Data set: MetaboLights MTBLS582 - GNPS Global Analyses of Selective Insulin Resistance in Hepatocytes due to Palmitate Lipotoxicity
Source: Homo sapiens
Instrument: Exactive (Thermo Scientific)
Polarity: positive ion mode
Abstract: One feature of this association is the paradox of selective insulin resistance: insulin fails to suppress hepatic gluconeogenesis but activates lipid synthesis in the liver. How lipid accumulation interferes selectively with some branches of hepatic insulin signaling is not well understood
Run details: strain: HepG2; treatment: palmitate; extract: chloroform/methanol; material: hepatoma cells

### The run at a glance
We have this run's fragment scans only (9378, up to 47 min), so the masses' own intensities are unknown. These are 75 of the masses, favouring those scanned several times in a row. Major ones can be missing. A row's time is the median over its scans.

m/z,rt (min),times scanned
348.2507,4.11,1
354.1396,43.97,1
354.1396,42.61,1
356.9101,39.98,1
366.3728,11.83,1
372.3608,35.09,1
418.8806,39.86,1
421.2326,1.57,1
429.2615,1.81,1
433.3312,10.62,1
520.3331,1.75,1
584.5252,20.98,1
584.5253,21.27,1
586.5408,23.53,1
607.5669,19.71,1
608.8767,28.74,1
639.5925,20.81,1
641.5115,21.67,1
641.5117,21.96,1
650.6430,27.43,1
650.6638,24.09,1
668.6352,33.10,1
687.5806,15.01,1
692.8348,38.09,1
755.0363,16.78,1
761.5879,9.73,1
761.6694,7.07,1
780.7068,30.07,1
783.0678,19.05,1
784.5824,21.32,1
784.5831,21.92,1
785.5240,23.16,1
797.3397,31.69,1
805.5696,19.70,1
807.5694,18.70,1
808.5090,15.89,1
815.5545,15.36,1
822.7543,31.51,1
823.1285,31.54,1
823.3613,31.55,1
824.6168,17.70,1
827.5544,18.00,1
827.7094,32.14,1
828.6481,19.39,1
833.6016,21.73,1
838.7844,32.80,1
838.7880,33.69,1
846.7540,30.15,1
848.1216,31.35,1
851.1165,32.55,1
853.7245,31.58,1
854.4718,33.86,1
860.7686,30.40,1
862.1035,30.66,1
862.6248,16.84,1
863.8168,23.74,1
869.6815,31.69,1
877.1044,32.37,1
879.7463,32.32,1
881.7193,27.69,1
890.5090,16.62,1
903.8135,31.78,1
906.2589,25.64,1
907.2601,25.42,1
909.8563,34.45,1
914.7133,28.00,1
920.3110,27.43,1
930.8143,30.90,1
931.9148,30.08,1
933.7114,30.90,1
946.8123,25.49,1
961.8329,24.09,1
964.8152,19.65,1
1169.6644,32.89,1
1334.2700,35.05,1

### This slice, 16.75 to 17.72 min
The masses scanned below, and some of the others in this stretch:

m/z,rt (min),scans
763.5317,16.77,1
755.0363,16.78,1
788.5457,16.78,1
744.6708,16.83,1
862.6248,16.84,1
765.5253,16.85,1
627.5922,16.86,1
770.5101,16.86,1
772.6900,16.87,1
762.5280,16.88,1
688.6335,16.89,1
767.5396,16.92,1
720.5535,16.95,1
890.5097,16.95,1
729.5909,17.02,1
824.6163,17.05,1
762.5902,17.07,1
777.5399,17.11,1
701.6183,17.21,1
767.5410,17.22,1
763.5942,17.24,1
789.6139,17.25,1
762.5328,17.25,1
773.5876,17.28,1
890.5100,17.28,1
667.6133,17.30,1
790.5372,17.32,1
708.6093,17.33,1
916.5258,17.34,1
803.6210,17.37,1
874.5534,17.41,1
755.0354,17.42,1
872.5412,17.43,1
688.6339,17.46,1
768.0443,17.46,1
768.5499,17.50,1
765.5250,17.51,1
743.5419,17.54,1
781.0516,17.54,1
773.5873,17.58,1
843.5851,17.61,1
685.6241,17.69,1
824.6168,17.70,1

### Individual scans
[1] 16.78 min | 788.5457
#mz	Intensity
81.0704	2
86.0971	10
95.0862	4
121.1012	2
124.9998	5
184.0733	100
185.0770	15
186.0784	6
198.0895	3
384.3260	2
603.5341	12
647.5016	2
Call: Likely the lipid PS 36:2 (C42H78NO10P, [M+H]+). Estimated probability 0.84.
Fragment ions: m/z 184.0733 C5H15NO4P+; m/z 124.9998 C2H6O4P+; m/z 86.0971 C5H12N+

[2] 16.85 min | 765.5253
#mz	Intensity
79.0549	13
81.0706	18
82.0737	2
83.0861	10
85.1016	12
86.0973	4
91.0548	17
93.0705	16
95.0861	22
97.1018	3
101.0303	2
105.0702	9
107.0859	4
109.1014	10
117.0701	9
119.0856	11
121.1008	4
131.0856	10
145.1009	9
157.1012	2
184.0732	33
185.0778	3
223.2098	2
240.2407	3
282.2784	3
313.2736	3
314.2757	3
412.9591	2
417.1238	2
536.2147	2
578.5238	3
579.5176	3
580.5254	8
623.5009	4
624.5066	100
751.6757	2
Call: Best ion formula, uncertain: C43H75NO8P+. Estimated probability 0.85. Likely class: Glycerophospholipids. The selected precursor is its M+1 isotope peak.

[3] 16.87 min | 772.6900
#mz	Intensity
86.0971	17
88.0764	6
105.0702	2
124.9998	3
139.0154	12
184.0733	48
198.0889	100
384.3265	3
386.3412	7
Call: By mass alone: 88.0764 C4H10NO+, 86.0971 C5H12N+.

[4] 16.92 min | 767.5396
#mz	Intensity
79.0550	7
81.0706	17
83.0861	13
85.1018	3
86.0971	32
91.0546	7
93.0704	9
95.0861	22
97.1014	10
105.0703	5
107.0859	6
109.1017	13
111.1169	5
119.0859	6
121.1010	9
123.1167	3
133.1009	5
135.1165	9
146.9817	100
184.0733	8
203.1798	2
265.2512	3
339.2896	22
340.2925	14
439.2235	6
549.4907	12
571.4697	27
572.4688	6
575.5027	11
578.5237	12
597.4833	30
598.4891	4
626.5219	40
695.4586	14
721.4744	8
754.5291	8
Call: Precursor loses C2H8NO4P to 626.5219. By mass alone: 119.0859 C9H11+, 109.1017 C8H13+, 107.0859 C8H11+, 105.0703 C8H9+, 97.1014 C7H13+, 95.0861 C7H11+, 93.0704 C7H9+, 91.0546 C7H7+, 86.0971 C5H12N+, 83.0861 C6H11+, 81.0706 C6H9+, 79.0550 C6H7+.

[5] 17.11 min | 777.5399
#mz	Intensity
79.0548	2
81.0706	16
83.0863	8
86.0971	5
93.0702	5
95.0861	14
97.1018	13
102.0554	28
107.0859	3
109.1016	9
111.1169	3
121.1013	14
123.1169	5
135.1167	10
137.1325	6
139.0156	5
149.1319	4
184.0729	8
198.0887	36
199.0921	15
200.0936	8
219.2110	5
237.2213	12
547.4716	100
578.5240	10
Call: By mass alone: 137.1325 C10H17+, 121.1013 C9H13+, 109.1016 C8H13+, 102.0554 C4H8NO2+, 97.1018 C7H13+, 95.0861 C7H11+, 83.0863 C6H11+, 81.0706 C6H9+.

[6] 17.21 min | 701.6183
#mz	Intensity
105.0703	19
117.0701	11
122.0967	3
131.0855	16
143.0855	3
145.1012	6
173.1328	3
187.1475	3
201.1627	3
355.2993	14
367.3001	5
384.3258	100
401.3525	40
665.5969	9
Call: Best ion formula, uncertain: C44H81N2O4+. Estimated probability 0.67. Likely class: Fatty Acyls.
Chance of each structure for C44H80N2O4 [M+H]+: 0.42 CCCCCCC(O)CCCCCCCCCCC(=O)NCc1cccc(CNC(=O)CCCCCCCCCCC(O)CCCCCC)c1; 0.58 none of these
Fragment ions: m/z 367.3001 C26H39O+; m/z 145.1012 C11H13+; m/z 131.0855 C10H11+; m/z 117.0701 C9H9+; m/z 105.0703 C8H9+

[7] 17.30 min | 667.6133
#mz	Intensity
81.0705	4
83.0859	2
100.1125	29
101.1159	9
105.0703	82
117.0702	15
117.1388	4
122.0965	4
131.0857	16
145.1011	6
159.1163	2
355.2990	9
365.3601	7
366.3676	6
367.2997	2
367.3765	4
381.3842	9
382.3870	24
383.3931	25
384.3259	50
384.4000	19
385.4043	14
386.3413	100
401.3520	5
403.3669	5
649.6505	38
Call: By mass alone: 131.0857 C10H11+, 117.0702 C9H9+, 105.0703 C8H9+, 100.1125 C6H14N+.

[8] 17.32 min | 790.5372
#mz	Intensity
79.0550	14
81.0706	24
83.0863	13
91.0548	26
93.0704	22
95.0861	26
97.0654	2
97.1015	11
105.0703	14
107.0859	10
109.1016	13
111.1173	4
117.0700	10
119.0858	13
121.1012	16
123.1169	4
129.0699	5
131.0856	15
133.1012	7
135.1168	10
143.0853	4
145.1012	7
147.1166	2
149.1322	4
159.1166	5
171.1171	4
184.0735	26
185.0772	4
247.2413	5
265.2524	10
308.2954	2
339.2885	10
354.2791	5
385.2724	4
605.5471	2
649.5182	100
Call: Ion formula C45H77NO8P+; adduct and structure open. Estimated probability 1.00. Likely class: Glycerophospholipids.
Fragment ions: m/z 385.2724 C18H42O6P+; m/z 354.2791 C17H41NO4P+; m/z 184.0735 C5H15NO4P+; m/z 171.1171 C13H15+; m/z 159.1166 C12H15+; m/z 149.1322 C11H17+; m/z 145.1012 C11H13+; m/z 143.0853 C11H11+; m/z 135.1168 C10H15+; m/z 133.1012 C10H13+; m/z 131.0856 C10H11+; m/z 129.0699 C10H9+; m/z 121.1012 C9H13+; m/z 119.0858 C9H11+; m/z 117.0700 C9H9+; m/z 109.1016 C8H13+; m/z 107.0859 C8H11+; m/z 105.0703 C8H9+; m/z 97.1015 C7H13+; m/z 95.0861 C7H11+; m/z 93.0704 C7H9+; m/z 91.0548 C7H7+; m/z 83.0863 C6H11+; m/z 81.0706 C6H9+; m/z 79.0550 C6H7+

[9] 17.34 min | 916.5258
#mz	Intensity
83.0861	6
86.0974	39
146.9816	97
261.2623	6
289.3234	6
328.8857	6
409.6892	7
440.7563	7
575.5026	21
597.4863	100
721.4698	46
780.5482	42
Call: By mass alone: 86.0974 C5H12N+, 83.0861 C6H11+. Commonly read as 86.0974 (leucine or isoleucine immonium), though other structures fit.

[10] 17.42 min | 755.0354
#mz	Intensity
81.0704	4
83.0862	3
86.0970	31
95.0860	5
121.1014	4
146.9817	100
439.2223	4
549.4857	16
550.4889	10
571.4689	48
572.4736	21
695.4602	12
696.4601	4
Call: By mass alone: 95.0860 C7H11+, 86.0970 C5H12N+. Commonly read as 86.0970 (leucine or isoleucine immonium), though other structures fit.

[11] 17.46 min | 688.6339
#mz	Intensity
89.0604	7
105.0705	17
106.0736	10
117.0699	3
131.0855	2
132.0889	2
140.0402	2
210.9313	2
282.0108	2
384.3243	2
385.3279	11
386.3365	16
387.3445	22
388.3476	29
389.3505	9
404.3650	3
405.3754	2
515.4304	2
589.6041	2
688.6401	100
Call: By mass alone: 117.0699 C9H9+, 105.0705 C8H9+, 89.0604 C4H9O2+. Commonly read as 89.0604 (polyethylene glycol unit), though other structures fit.

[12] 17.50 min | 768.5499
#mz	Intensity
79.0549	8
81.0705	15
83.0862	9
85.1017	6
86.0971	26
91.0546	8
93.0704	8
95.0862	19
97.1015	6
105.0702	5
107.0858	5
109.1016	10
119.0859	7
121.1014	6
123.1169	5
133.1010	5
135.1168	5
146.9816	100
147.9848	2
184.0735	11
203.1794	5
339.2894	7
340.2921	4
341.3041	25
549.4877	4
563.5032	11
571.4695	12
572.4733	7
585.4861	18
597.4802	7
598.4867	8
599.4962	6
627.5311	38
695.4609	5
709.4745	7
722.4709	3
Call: Best ion formula, uncertain: C41H80NNaO8P+. Estimated probability 0.70. Likely class: Glycerophospholipids.
Fragment ions: m/z 598.4867 C38H64NO4+; m/z 585.4861 C36H66NaO4+; m/z 563.5032 C34H68NaO4+; m/z 339.2894 C19H40NaO3+; m/z 203.1794 C15H23+; m/z 146.9816 C2H5NaO4P+; m/z 135.1168 C10H15+; m/z 133.1010 C10H13+; m/z 123.1169 C9H15+; m/z 121.1014 C9H13+; m/z 119.0859 C9H11+; m/z 109.1016 C8H13+; m/z 107.0858 C8H11+; m/z 105.0702 C8H9+; m/z 97.1015 C7H13+; m/z 95.0862 C7H11+; m/z 93.0704 C7H9+; m/z 91.0546 C7H7+; m/z 86.0971 C5H12N+; m/z 85.1017 C6H13+; m/z 83.0862 C6H11+; m/z 81.0705 C6H9+; m/z 79.0549 C6H7+

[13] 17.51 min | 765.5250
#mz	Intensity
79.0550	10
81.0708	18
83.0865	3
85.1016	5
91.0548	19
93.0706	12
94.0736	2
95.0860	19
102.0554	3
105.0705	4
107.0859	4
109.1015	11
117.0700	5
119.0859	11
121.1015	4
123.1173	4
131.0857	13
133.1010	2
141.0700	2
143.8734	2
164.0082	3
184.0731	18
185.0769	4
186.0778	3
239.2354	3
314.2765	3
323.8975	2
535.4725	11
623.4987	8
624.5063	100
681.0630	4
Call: Best ion formula, uncertain: C43H75NO8P+. The selected precursor is its M+1 isotope peak. Estimated probability 0.75.

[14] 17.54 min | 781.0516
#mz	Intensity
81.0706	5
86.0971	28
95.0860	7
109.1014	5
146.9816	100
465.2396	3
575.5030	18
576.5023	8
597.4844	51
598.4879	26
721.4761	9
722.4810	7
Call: By mass alone: 95.0860 C7H11+, 86.0971 C5H12N+, 81.0706 C6H9+.

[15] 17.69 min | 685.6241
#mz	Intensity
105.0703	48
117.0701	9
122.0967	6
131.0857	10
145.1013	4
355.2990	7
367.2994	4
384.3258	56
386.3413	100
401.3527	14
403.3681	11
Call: Best ion formula, uncertain: C44H81N2O3+.

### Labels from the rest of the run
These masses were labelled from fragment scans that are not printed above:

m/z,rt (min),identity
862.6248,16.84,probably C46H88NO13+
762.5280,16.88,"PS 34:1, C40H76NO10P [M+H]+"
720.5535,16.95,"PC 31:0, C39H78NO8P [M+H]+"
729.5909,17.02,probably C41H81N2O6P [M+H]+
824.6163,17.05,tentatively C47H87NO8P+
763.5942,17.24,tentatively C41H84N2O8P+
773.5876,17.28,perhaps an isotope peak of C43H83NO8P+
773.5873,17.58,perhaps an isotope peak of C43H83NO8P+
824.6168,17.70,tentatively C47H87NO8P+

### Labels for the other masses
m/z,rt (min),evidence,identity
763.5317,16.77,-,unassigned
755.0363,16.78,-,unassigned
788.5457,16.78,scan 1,"likely PS 36:2, C42H78NO10P [M+H]+"
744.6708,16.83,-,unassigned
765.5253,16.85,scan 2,perhaps an isotope peak of C43H75NO8P+
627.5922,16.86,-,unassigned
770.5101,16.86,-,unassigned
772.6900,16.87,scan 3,unassigned
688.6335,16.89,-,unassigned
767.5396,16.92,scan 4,unassigned
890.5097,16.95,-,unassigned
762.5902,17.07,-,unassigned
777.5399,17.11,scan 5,unassigned
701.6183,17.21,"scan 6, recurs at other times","tentatively C44H81N2O4+ (perhaps background, or a peak's tail)"
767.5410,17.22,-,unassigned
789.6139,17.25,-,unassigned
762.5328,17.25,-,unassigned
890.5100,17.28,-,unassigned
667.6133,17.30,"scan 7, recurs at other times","unassigned (perhaps background, or a peak's tail)"
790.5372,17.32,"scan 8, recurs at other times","C45H77NO8P+ (perhaps background, or a peak's tail)"
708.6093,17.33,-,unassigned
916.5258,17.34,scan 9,unassigned
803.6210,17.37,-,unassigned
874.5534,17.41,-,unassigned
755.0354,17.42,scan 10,unassigned
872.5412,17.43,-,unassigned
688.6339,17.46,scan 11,unassigned
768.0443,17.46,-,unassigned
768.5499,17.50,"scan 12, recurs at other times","tentatively C41H80NNaO8P+ (perhaps background, or a peak's tail)"
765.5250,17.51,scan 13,perhaps an isotope peak of C43H75NO8P+
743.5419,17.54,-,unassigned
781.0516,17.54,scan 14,unassigned
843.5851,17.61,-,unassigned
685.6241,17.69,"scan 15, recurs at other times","tentatively C44H81N2O3+ (perhaps background, or a peak's tail)"